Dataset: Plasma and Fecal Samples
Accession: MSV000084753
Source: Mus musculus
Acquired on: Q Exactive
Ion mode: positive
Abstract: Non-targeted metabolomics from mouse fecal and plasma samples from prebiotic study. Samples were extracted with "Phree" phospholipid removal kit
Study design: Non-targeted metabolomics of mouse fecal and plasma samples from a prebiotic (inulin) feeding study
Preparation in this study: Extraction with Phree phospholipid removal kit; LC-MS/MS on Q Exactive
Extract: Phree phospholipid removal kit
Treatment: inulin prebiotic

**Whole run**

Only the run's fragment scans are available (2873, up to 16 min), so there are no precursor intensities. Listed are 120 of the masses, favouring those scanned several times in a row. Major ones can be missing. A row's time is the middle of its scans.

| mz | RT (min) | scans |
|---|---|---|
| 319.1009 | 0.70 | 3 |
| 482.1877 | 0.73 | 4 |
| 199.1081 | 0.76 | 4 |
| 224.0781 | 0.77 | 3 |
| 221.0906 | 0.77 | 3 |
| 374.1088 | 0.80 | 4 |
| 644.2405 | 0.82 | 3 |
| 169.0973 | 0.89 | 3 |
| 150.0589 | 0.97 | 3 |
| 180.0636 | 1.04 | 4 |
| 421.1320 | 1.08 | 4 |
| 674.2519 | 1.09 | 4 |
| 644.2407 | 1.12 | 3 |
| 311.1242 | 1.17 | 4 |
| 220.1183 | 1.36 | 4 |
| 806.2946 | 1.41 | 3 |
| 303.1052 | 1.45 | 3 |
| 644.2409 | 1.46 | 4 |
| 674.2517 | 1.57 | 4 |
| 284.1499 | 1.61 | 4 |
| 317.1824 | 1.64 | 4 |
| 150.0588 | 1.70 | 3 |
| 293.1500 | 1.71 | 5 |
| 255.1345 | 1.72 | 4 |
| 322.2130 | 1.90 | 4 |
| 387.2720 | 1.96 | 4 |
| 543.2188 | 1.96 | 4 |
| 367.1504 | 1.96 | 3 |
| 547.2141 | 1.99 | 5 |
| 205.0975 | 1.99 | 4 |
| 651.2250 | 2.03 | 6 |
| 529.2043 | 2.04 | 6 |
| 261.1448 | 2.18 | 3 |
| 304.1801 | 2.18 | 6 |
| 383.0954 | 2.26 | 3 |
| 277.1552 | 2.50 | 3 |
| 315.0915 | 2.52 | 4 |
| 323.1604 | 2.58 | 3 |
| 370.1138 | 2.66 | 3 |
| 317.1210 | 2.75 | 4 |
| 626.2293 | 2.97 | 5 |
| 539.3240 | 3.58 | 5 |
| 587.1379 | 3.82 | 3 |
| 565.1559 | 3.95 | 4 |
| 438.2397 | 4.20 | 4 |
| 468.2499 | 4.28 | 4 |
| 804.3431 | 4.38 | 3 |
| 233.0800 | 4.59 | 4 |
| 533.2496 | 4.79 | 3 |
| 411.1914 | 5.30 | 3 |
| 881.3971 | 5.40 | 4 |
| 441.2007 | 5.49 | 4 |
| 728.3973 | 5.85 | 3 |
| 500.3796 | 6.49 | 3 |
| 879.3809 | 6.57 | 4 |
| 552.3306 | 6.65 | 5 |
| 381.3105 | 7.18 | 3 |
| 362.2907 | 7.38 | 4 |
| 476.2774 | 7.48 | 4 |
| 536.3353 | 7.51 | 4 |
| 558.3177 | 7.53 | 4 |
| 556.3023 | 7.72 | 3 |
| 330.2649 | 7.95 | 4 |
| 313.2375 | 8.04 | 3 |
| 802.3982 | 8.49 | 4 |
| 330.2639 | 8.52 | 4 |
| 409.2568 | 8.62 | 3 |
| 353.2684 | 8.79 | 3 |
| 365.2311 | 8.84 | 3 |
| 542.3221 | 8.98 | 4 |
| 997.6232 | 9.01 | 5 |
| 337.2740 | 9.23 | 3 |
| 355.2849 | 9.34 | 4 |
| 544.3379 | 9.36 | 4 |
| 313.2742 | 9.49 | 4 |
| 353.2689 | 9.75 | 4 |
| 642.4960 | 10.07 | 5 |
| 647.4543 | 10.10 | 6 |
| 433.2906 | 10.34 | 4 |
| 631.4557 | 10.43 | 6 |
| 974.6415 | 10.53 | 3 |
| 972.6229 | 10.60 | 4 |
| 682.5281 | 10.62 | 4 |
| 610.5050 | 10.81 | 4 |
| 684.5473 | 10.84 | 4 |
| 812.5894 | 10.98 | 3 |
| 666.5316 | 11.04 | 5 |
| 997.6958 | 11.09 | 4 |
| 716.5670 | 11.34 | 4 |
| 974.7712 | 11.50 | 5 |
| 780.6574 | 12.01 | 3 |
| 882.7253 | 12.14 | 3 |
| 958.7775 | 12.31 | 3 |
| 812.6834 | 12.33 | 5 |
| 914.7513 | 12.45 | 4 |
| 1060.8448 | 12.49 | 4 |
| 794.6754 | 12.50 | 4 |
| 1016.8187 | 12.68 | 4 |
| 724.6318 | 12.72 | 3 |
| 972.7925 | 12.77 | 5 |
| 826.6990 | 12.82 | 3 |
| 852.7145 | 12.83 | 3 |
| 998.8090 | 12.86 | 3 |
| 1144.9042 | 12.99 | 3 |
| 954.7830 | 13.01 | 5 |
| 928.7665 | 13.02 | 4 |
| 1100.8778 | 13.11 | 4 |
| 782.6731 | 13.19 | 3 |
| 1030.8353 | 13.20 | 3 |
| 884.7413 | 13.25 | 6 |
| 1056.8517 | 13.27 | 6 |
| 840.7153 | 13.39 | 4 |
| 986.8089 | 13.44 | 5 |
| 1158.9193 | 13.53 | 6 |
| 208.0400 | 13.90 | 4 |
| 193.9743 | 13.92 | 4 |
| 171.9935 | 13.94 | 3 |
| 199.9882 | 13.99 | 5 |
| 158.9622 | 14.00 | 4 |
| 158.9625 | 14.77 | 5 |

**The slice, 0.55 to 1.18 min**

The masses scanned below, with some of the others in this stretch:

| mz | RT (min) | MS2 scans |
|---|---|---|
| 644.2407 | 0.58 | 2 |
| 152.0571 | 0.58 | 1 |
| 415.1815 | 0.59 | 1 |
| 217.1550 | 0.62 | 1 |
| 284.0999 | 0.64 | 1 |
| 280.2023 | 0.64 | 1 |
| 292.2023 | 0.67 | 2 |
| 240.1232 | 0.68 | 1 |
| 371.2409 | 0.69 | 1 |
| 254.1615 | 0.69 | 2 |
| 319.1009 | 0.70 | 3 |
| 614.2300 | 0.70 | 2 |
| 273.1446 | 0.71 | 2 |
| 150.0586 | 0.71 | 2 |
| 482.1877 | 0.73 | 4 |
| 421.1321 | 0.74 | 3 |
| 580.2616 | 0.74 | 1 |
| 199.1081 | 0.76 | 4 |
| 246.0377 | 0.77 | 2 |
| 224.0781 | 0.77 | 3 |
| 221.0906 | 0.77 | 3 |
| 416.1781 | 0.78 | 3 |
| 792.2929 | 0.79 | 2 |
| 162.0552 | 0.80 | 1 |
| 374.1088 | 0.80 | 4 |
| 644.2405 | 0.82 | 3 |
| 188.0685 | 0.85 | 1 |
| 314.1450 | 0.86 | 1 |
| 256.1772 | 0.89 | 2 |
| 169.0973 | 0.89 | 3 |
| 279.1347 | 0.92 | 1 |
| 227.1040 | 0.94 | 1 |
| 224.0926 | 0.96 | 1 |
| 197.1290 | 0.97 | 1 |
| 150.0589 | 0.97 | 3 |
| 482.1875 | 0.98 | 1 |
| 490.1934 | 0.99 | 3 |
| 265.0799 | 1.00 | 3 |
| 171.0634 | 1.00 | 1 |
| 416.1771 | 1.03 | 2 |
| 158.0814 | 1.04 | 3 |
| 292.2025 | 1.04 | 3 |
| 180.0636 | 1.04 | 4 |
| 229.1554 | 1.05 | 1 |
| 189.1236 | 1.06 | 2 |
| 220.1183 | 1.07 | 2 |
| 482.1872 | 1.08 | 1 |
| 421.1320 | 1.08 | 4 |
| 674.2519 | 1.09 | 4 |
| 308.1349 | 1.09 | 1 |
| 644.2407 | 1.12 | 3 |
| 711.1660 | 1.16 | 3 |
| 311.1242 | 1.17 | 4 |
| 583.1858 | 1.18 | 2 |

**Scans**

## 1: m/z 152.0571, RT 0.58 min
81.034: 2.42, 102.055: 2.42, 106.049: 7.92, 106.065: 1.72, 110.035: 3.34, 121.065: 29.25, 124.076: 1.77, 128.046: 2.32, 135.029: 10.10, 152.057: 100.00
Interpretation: Composition C5H6N5O+; not identified further.

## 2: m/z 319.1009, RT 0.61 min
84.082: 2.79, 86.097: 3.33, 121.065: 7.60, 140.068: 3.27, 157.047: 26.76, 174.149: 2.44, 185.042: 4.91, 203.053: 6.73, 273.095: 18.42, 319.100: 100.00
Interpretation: Precursor loses CH2O2 to 273.095, C6H10O5 to 157.047. Small ions: 121.065 C8H9O+, 86.097 C5H12N+, 84.082 C5H10N+. No confident formula. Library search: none.

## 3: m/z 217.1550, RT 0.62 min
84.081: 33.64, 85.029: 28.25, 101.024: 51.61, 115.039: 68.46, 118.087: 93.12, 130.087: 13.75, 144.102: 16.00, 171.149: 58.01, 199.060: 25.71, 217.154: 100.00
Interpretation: Likely formula C10H20N2O3 ([M+H]+, ion C10H21N2O3+). Estimated probability 0.94. Likely class: Carboxylic acids and derivatives.
Assigned peaks: 84.081 C5H10N+ | 85.029 C4H5O2+ | 101.024 C4H5O3+ | 115.039 C5H7O3+ | 118.087 C5H12NO2+ (C5H9NO lost) | 130.087 C6H12NO2+ (C4H9NO lost) | 144.102 C7H14NO2+ (C3H7NO lost) | 171.149 C9H19N2O+ (CH2O2 lost) | 217.154 precursor

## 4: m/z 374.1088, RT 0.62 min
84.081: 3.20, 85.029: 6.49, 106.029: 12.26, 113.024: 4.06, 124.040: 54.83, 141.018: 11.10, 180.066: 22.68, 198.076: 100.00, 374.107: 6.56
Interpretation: Composition C15H20NO10+; not identified further. Estimated probability 1.00. Likely class: Organooxygen compounds.
Assigned peaks: 85.029 C4H5O2+ | 106.029 C6H4NO+ | 113.024 C5H5O3+ | 124.040 C6H6NO2+ | 141.018 C6H5O4+ | 180.066 C9H10NO3+ | 198.076 C9H12NO4+ | 374.107 precursor

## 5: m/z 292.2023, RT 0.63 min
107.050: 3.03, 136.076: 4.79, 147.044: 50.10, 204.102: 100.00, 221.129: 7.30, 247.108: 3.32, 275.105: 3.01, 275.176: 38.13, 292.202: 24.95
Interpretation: Likely formula C16H25N3O2 ([M+H]+, ion C16H26N3O2+). Estimated probability 0.95.
Assigned peaks: 136.076 C8H10NO+ | 147.044 C9H7O2+ | 204.102 C12H14NO2+ (C4H12N2 lost) | 221.129 C12H17N2O2+ (C4H9N lost) | 275.176 C16H23N2O2+ (NH3 lost) | 292.202 precursor
Possible structures for C16H25N3O2 [M+H]+ (probability): NCCCCNCCCNC(=O)C=Cc1ccc(O)cc1 (in silico), p=19% | p-Coumaroyl spermidine, NCCCNCCCCNC(=O)C=Cc1ccc(O)cc1, p=13% | other, p=68%

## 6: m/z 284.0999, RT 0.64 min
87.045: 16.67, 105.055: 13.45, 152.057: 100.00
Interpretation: Tentatively Guanosine, Nc1nc2c(ncn2C2OC(CO)C(O)C2O)c(=O)[nH]1 or a related isomer (C10H13N5O5, [M+H]+). Estimated probability 0.54.
Assigned peaks: 87.045 C4H7O2+ | 105.055 C4H9O3+ | 152.057 C5H6N5O+
Possible structures for C10H13N5O5 [M+H]+ (probability): Guanosine, Nc1nc2c(ncn2C2OC(CO)C(O)C2O)c(=O)[nH]1, p=15% | O=c1[nH]c(NC2OCC(O)C(O)C2O)nc2nc[nH]c12, p=4% | Crotonoside, Nc1nc(O)nc2c1ncn2C1OC(CO)C(O)C1O, p=3% | other, p=78%

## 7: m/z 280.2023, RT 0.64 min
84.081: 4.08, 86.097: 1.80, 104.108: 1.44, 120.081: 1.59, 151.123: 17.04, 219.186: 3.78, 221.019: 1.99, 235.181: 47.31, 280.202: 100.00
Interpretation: Composition C15H26N3O2+; not identified further. Estimated probability 0.99.
Assigned peaks: 84.081 C5H10N+ | 151.123 C9H15N2+ | 219.186 C14H23N2+ (CH3NO2 lost) | 235.181 C14H23N2O+ (CH3NO lost) | 280.202 precursor

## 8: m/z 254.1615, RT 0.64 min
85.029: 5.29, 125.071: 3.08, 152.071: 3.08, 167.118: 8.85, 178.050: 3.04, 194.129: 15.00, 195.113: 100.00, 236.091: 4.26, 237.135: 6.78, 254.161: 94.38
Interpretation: Composition C11H20N5O2+; not identified further. Estimated probability 1.00.
Assigned peaks: 85.029 C4H5O2+ | 167.118 C9H15N2O+ (C2H5N3O lost) | 194.129 C10H16N3O+ (CH4N2O lost) | 195.113 C10H15N2O2+ (CH5N3 lost) | 237.135 C11H17N4O2+ (NH3 lost) | 254.161 precursor

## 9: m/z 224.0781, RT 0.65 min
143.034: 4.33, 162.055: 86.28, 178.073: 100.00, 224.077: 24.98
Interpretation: Tentative composition C8H10N5O3+. This spectrum alone may not be enough to confirm it. Estimated probability 0.74.
Assigned peaks: 178.073 C7H8N5O+ (CH2O2 lost) | 224.077 precursor
Possible structures for C8H9N5O3 [M+H]+ (probability): 2-[(6-oxo-1,7-dihydropurin-2-yl)amino]propanoic acid, CC(Nc1nc2nc[nH]c2c(=O)[nH]1)C(=O)O, p=30% | other, p=70%

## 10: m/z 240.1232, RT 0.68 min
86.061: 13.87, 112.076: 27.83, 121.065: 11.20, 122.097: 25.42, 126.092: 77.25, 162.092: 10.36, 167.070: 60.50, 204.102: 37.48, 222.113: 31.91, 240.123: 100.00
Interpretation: Composition C12H18NO4+; not identified further. Estimated probability 0.99.
Assigned peaks: 86.061 C4H8NO+ | 112.076 C6H10NO+ | 121.065 C8H9O+ | 122.097 C8H12N+ | 126.092 C7H12NO+ | 162.092 C10H12NO+ (C2H6O3 lost) | 167.070 C9H11O3+ (C3H7NO lost) | 204.102 C12H14NO2+ (2 H2O lost) | 222.113 C12H16NO3+ (H2O lost) | 240.123 precursor

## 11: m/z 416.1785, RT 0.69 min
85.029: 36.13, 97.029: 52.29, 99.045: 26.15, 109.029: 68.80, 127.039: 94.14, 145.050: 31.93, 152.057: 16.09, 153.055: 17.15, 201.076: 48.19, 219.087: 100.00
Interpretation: Likely formula C15H26O12 ([M+NH4]+, ion C15H30NO12+). Estimated probability 0.99. Likely class: Organooxygen compounds.
Assigned peaks: 85.029 C4H5O2+ | 97.029 C5H5O2+ | 99.045 C5H7O2+ | 109.029 C6H5O2+ | 127.039 C6H7O3+ | 145.050 C6H9O4+ | 153.055 C8H9O3+ | 201.076 C9H13O5+ | 219.087 C9H15O6+
Possible structures for C15H26O12 [M+NH4]+ (probability): CCC(=O)OCC1OC(OC2(CO)OC(CO)C(O)C2O)C(O)C(O)C1O, p=18% | CCC(=O)OCC1OC(OC2OC(CO)C(O)C(O)C2O)C(O)C(O)C1O, p=6% | CCC(=O)OCC1(OC2OC(CO)C(O)C(O)C2O)OC(CO)C(O)C1O, p=6% | CCC(=O)OCC1OC(OC2C(CO)OC(O)C(O)C2O)C(O)C(O)C1O, p=5% | other, p=65%

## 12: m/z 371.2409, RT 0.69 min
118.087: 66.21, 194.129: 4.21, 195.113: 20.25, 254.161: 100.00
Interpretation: Small ions: 118.087 C5H12NO2+. No confident formula. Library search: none.

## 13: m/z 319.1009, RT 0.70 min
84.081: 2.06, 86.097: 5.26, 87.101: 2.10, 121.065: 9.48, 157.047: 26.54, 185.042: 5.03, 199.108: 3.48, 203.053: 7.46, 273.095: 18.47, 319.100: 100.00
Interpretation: Precursor loses CH2O2 to 273.095, C6H10O5 to 157.047. Small ions: 121.065 C8H9O+, 86.097 C5H12N+, 84.081 C5H10N+. Possible markers: 86.097 (leucine or isoleucine immonium). No confident formula. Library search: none.

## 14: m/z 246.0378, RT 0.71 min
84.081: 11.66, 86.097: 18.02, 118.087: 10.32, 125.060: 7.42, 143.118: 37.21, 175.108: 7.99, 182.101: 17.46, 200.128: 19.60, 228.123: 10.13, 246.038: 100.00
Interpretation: Tentative composition C10H9NNaO5+. This ion alone may not settle the call.

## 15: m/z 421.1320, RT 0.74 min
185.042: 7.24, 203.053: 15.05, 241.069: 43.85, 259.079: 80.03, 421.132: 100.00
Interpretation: Comes out with scan 11, and the two masses fit one molecule, C15H26O12, as [M+NH4]+ there and [M+Na]+ here. That would make the ion C15H26NaO12+.
Assigned peaks: 185.042 C6H10NaO5+ | 203.053 C6H12NaO6+ | 241.069 C9H14NaO6+ | 259.079 C9H16NaO7+ | 421.132 precursor
Possible structures for C15H26O12 [M+Na]+ (probability): COC1(C)OCC2OC(OC3(CO)OC(CO)C(O)C3O)C(O)C(O)C2O1, p=11% | other, p=89%

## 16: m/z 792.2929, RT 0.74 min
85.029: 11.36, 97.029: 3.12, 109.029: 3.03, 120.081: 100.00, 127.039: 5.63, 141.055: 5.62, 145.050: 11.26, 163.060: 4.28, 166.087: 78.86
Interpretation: Small ions: 127.039 C6H7O3+, 120.081 C8H10N+, 85.029 C4H5O2+. Possible markers: 120.081 (phenylalanine immonium). No confident formula. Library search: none.

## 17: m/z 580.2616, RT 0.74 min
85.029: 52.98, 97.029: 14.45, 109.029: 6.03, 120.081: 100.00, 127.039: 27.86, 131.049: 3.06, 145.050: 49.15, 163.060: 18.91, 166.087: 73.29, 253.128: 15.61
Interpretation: Formula candidates: C25H42NO14+ 0.88. Top candidate: [M+NH4]+ of C25H38O14. Assuming C25H42NO14+: fragment formulas: 253.128 C10H21O7+, 166.087 C9H12NO2+, 163.060 C6H11O5+, 145.050 C6H9O4+, 127.039 C6H7O3+, 109.029 C6H5O2+, 97.029 C5H5O2+, 85.029 C4H5O2+. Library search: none.

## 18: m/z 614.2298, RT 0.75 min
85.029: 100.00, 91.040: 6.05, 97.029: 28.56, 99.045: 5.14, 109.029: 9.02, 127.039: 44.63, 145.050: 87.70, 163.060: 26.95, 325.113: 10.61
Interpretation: Composition C24H40NO17+; not identified further. Estimated probability 1.00.
Assigned peaks: 85.029 C4H5O2+ | 91.040 C3H7O3+ | 97.029 C5H5O2+ | 99.045 C5H7O2+ | 109.029 C6H5O2+ | 127.039 C6H7O3+ | 145.050 C6H9O4+ | 163.060 C6H11O5+ | 325.113 C12H21O10+

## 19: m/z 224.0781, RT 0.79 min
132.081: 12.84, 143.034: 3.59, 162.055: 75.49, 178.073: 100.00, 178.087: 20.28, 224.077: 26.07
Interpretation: Tentative composition C8H10N5O3+. This spectrum alone may not be enough to confirm it.

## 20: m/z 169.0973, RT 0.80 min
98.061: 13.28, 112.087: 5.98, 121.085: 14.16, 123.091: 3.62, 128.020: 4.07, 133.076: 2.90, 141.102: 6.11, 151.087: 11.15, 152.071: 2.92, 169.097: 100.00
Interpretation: Composition C8H13N2O2+; not identified further. Estimated probability 1.00.
Assigned peaks: 98.061 C5H8NO+ (C3H5NO lost) | 123.091 C7H11N2+ (CH2O2 lost) | 133.076 C8H9N2+ (2 H2O lost) | 141.102 C7H13N2O+ (CO lost) | 151.087 C8H11N2O+ (H2O lost) | 152.071 C8H10NO2+ (NH3 lost) | 169.097 precursor

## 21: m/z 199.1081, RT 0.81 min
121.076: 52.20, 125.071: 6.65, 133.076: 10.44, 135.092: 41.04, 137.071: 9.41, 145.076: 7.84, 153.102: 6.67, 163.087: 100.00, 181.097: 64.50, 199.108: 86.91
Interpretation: Likely formula C9H14N2O3 ([M+H]+, ion C9H15N2O3+). Estimated probability 0.99. Likely class: Diazines.
Assigned peaks: 121.076 C7H9N2+ (C2H6O3 lost) | 125.071 C6H9N2O+ (C3H6O2 lost) | 133.076 C8H9N2+ | 135.092 C8H11N2+ (CH2O2 + H2O lost) | 137.071 C7H9N2O+ (C2H6O2 lost) | 145.076 C9H9N2+ (3 H2O lost) | 153.102 C8H13N2O+ (CH2O2 lost) | 163.087 C9H11N2O+ (2 H2O lost) | 181.097 C9H13N2O2+ (H2O lost) | 199.108 precursor
Possible structures for C9H14N2O3 [M+H]+ (probability): 2-Methyl-3-(2',3',4'-trihydroxybutyl)pyrazine, Cc1nccnc1CC(O)C(O)CO, p=26% | 4-(6-methylpyrazin-2-yl)butane-1,2,3-triol, Cc1cncc(CC(O)C(O)CO)n1, p=22% | other, p=52%

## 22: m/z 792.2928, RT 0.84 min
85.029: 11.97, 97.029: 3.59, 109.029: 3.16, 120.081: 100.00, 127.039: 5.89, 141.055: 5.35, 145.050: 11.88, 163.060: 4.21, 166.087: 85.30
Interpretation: Small ions: 141.055 C7H9O3+, 127.039 C6H7O3+, 120.081 C8H10N+, 85.029 C4H5O2+. Possible markers: 120.081 (phenylalanine immonium). No confident formula. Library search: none.

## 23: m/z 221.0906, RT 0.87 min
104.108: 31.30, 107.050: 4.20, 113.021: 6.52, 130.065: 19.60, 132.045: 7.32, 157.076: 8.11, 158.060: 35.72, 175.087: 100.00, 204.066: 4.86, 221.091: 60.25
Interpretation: Comes out with scan 21, and the two masses fit one molecule, C9H14N2O3, as [M+H]+ there and [M+Na]+ here. So this ion is probably C9H14N2NaO3+.

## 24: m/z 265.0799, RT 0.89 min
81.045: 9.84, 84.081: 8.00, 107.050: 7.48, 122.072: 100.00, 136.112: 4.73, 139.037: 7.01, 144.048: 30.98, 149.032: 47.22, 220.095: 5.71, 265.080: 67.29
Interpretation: Composition C10H14N2NaO5+; not identified further.

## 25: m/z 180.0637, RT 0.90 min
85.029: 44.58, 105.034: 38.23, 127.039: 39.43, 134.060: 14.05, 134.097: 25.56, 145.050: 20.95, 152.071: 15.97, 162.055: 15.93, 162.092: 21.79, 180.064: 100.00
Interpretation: Small ions: 127.039 C6H7O3+, 85.029 C4H5O2+. No confident formula. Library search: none.

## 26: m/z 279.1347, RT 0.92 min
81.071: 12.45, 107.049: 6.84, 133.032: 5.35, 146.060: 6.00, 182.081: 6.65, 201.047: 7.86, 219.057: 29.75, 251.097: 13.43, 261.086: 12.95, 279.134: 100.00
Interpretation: Small ions: 107.049 C7H7O+, 81.071 C6H9+. No confident formula. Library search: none.

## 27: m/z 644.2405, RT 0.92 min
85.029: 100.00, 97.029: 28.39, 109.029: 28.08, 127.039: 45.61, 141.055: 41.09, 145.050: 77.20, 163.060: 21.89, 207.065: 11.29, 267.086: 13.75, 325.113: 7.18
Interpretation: Composition C25H42NO18+; not identified further. Estimated probability 1.00.
Assigned peaks: 85.029 C4H5O2+ | 97.029 C5H5O2+ | 109.029 C6H5O2+ | 127.039 C6H7O3+ | 141.055 C7H9O3+ | 145.050 C6H9O4+ | 163.060 C6H11O5+ | 207.065 C11H11O4+ | 267.086 C13H15O6+ | 325.113 C12H21O10+

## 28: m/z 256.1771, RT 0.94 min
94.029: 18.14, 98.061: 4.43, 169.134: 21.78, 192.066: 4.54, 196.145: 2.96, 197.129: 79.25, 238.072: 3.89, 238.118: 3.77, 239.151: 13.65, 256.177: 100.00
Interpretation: Likely formula C11H21N5O2 ([M+H]+, ion C11H22N5O2+). Estimated probability 0.95. Likely class: Carboxylic acids and derivatives.
Assigned peaks: 94.029 C5H4NO+ | 98.061 C5H8NO+ | 169.134 C9H17N2O+ (C2H5N3O lost) | 197.129 C10H17N2O2+ (CH5N3 lost) | 239.151 C11H19N4O2+ (NH3 lost) | 256.177 precursor
Possible structures for C11H21N5O2 [M+H]+ (probability): CC(C)C1NC(=O)C(CCCNC(=N)N)NC1=O (in silico), p=15% | CC1CC(C(N)=O)NC(=O)C1CCCN=C(N)N, p=3% | CC1CC(NC(=O)CCCCN=C(N)N)C(=O)N1, p=3% | other, p=79%

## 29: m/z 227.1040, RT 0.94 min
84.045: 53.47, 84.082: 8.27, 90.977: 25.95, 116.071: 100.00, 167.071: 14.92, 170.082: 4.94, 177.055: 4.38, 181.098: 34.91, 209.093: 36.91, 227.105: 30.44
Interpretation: Likely formula C10H14N2O4 ([M+H]+, ion C10H15N2O4+). Estimated probability 0.85. Likely class: Carboxylic acids and derivatives.
Assigned peaks: 84.045 C4H6NO+ | 84.082 C5H10N+ | 116.071 C5H10NO2+ | 167.071 C9H11O3+ (CH4N2O lost) | 170.082 C8H12NO3+ (C2H3NO lost) | 181.098 C9H13N2O2+ (CH2O2 lost) | 209.093 C10H13N2O3+ (H2O lost)
Possible structures for C10H14N2O4 [M+H]+ (probability): PyroGlu-Pro, O=C1CCC(C(=O)N2CCCC2C(=O)O)N1, p=29% | CC1=NC(C(=O)N2CCCC2C(=O)O)CO1, p=5% | Cyclo(Pro-Glu), O=C(O)CCC1NC(=O)C2CCCN2C1=O, p=3% | other, p=63%

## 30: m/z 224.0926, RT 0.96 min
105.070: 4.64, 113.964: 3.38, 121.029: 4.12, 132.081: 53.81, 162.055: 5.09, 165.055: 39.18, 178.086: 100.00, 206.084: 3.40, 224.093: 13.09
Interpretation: Composition C11H14NO4+; not identified further. Estimated probability 1.00.
Assigned peaks: 105.070 C8H9+ | 121.029 C7H5O2+ | 132.081 C9H10N+ (C2H4O4 lost) | 162.055 C9H8NO2+ (C2H6O2 lost) | 165.055 C9H9O3+ (C2H5NO lost) | 178.086 C10H12NO2+ (CH2O2 lost) | 224.093 precursor

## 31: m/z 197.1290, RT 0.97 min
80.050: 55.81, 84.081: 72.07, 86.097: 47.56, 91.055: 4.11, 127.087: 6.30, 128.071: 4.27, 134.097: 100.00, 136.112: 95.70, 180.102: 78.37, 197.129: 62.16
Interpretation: Composition C10H17N2O2+; not identified further. Estimated probability 0.98.
Assigned peaks: 80.050 C5H6N+ | 84.081 C5H10N+ | 86.097 C5H12N+ | 91.055 C7H7+ | 127.087 C6H11N2O+ (C4H6O lost) | 128.071 C6H10NO2+ (C4H7N lost) | 134.097 C9H12N+ (CH5NO2 lost) | 136.112 C9H14N+ (CH3NO2 lost) | 180.102 C10H14NO2+ (NH3 lost) | 197.129 precursor

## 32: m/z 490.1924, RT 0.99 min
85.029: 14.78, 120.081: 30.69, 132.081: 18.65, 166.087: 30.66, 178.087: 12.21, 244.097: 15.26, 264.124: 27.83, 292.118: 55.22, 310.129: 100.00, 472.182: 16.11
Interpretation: Composition C21H32NO12+; not identified further. Estimated probability 1.00.
Assigned peaks: 85.029 C4H5O2+ | 120.081 C8H10N+ | 132.081 C9H10N+ | 166.087 C9H12NO2+ | 178.087 C10H12NO2+ | 244.097 C14H14NO3+ | 264.124 C14H18NO4+ | 292.118 C15H18NO5+ | 310.129 C15H20NO6+ | 472.182 C21H30NO11+ (H2O lost)

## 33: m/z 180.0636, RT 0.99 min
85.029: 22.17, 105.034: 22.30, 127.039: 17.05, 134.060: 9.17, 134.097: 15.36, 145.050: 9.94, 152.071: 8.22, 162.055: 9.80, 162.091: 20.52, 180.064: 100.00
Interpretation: Small ions: 127.039 C6H7O3+, 85.029 C4H5O2+. No confident formula. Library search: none.

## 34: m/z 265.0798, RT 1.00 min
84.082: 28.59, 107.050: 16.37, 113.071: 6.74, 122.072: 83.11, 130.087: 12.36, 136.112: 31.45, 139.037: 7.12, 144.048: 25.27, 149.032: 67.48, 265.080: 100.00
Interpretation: Composition C10H14N2NaO5+; not identified further. Estimated probability 0.98. Likely class: Pyrimidine nucleosides.
Assigned peaks: 84.082 C5H10N+ | 107.050 C7H7O+ | 113.071 C5H9N2O+ | 130.087 C6H12NO2+ | 139.037 C5H8NaO3+ | 149.032 C5H6N2NaO2+ | 265.080 precursor

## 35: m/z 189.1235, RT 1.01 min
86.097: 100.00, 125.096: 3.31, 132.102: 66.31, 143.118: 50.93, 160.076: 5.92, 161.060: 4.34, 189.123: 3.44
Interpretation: Likely formula C8H16N2O3 ([M+H]+, ion C8H17N2O3+). Estimated probability 0.97.
Assigned peaks: 86.097 C5H12N+ | 132.102 C6H14NO2+ (C2H3NO lost) | 143.118 C7H15N2O+ (CH2O2 lost) | 189.123 precursor
Possible structures for C8H16N2O3 [M+H]+ (probability): Gly-Ile, CCC(C)C(NC(=O)CN)C(=O)O, p=15% | Gly-Leu, CC(C)CC(NC(=O)CN)C(=O)O, p=12% | other, p=73%

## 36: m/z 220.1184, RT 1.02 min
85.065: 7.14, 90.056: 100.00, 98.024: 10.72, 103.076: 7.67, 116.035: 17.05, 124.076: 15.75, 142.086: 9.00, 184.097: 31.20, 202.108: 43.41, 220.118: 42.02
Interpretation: Putatively pantothenic acid (C9H17NO5, [M+H]+): CC(C)(CO)C(O)C(=O)NCCC(=O)O.
Assigned peaks: 85.065 C5H9O+ | 90.056 C3H8NO2+ | 98.024 C4H4NO2+ | 103.076 C5H11O2+ (*C(O)C(C)(C)CO) | 116.035 C4H6NO3+ (*C(=O)NCCC(=O)O) | 124.076 C7H10NO+ | 142.086 C7H12NO2+ (C2H6O3 lost) | 184.097 C9H14NO3+ (2 H2O lost) | 202.108 C9H16NO4+ (H2O lost) | 220.118 precursor

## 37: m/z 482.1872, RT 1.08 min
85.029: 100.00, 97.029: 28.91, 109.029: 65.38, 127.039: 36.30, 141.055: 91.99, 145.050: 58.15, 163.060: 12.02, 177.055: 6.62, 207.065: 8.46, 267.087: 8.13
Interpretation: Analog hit: Orcinol gentiobioside | Cc1cc(O)cc(OC2OC(COC3OC(CO)C(O)C(O)C3O)C(O)C(O)C2O)c1 | [M+NH4]+ | delta +15.9949 | +O. Formula C19H28O13, [M+NH4]+. Likely change: an extra oxygen (hydroxylated or oxidized form). The link is tentative.
Assigned peaks: 85.029 C4H5O2+ | 97.029 C5H5O2+ | 109.029 C6H5O2+ | 127.039 C6H7O3+ | 141.055 C7H9O3+ | 145.050 C6H9O4+ | 163.060 C6H11O5+ | 207.065 C11H11O4+

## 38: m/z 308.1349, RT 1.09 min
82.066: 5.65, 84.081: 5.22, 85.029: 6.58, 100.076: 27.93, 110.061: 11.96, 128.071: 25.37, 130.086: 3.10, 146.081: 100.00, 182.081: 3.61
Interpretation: Likely formula C12H21NO8 ([M+H]+, ion C12H22NO8+). Estimated probability 0.92.
Assigned peaks: 82.066 C5H8N+ | 84.081 C5H10N+ | 85.029 C4H5O2+ | 100.076 C5H10NO+ | 110.061 C6H8NO+ | 128.071 C6H10NO2+ | 146.081 C6H12NO3+

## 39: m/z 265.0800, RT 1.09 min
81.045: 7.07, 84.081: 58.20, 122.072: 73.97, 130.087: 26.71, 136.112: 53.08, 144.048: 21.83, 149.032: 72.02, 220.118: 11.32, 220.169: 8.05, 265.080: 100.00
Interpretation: Composition C10H14N2NaO5+; not identified further. A better scan would help confirm this. Estimated probability 0.96.
Assigned peaks: 81.045 C4H5N2+ | 84.081 C5H10N+ | 130.087 C6H12NO2+ | 149.032 C5H6N2NaO2+ | 265.080 precursor

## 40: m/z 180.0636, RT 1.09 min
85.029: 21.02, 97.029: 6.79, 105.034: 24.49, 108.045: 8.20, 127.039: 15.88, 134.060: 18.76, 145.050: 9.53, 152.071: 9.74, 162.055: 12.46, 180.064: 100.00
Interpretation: Small ions: 127.039 C6H7O3+, 108.045 C6H6NO+, 97.029 C5H5O2+, 85.029 C4H5O2+. No confident formula. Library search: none.

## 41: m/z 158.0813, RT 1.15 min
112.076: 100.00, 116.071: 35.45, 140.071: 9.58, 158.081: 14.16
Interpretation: Best structure, with high confidence: N-acetylproline, CC(=O)N1CCCC1C(=O)O (C7H11NO3, [M+H]+). Estimated probability 0.92.
Assigned peaks: 112.076 C6H10NO+ (CH2O2 lost) | 116.071 C5H10NO2+ (C2H2O lost) | 140.071 C7H10NO2+ (H2O lost) | 158.081 precursor
Possible structures for C7H11NO3 [M+H]+ (probability): N-acetylproline, CC(=O)N1CCCC1C(=O)O, p=92% | other, p=8%

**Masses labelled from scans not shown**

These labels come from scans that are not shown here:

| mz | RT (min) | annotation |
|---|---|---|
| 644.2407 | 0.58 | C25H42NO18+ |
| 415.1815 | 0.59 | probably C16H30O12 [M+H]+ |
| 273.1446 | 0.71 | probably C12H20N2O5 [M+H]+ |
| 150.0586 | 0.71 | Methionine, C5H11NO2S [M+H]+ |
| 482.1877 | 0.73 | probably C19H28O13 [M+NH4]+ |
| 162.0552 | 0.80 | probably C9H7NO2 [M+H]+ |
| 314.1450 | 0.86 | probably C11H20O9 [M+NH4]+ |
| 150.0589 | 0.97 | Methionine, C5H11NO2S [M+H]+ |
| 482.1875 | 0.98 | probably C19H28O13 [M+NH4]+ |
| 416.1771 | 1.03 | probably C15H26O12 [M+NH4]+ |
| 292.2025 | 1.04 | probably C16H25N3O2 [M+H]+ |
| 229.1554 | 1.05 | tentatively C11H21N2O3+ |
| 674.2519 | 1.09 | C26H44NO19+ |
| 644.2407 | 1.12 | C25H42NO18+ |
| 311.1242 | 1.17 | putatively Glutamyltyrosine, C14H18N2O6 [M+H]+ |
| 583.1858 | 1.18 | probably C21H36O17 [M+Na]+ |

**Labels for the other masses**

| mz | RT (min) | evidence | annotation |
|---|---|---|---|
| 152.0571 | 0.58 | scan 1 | probably C5H6N5O+ |
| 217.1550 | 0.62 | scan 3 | probably C10H20N2O3 [M+H]+ |
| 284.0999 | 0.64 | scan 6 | tentatively Guanosine or an isomer, C10H13N5O5 [M+H]+ |
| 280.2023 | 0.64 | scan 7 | C15H26N3O2+ |
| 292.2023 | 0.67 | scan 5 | probably C16H25N3O2 [M+H]+ |
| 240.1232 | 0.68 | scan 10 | C12H18NO4+ |
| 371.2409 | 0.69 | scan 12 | unlabelled |
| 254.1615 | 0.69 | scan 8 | C11H20N5O2+ |
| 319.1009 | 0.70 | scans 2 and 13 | unlabelled |
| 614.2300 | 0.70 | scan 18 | C24H40NO17+ |
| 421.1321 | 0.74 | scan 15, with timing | probably [M+Na]+ of the molecule that gives 416.1781 (C15H26O12) |
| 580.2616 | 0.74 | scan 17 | unlabelled |
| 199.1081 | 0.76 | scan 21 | probably C9H14N2O3 [M+H]+ |
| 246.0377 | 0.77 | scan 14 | tentatively C10H9NNaO5+ |
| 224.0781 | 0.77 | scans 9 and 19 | tentatively C8H10N5O3+ |
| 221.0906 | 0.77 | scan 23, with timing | probably [M+Na]+ of the molecule that gives 199.1081 (C9H14N2O3) |
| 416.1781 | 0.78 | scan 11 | probably C15H26O12 [M+NH4]+ |
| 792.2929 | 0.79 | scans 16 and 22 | unlabelled |
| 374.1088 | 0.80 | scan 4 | C15H20NO10+ |
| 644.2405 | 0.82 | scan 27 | C25H42NO18+ |
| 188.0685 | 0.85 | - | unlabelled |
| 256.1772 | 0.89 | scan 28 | probably C11H21N5O2 [M+H]+ |
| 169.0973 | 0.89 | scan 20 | C8H13N2O2+ |
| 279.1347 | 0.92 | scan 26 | unlabelled |
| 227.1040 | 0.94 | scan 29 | probably C10H14N2O4 [M+H]+ |
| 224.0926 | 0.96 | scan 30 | C11H14NO4+ |
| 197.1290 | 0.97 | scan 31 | C10H17N2O2+ |
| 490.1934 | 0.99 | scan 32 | C21H32NO12+ |
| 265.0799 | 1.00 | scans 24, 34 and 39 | probably C10H14N2NaO5+ |
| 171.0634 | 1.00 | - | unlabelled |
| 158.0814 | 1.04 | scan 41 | N-acetylproline, C7H11NO3 [M+H]+ |
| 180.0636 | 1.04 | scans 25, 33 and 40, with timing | probably [M+Na]+ of the molecule that gives 158.0814 (N-acetylproline) |
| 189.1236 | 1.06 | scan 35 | probably C8H16N2O3 [M+H]+ |
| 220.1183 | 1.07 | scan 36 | putatively pantothenic acid, C9H17NO5 [M+H]+ |
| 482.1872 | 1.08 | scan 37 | probably C19H28O13 [M+NH4]+ |
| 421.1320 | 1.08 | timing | probably [M+Na]+ of the molecule that gives 416.1771 (C15H26O12) |
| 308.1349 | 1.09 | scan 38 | probably C12H21NO8 [M+H]+ |
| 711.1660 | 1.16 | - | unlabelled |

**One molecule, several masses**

- At 0.76 min, 2 masses probably come from one molecule, C9H14N2O3: 199.1081 [M+H]+ and 221.0906 [M+Na]+.
- At 0.78 min, 2 masses probably come from one molecule, C15H26O12: 416.1781 [M+NH4]+ and 421.1321 [M+Na]+.
- At 1.03 min, 2 masses probably come from one molecule, C15H26O12: 416.1771 [M+NH4]+ and 421.1320 [M+Na]+.
- At 1.04 min, 2 masses probably come from one molecule, N-acetylproline (C7H11NO3): 158.0814 [M+H]+ and 180.0636 [M+Na]+.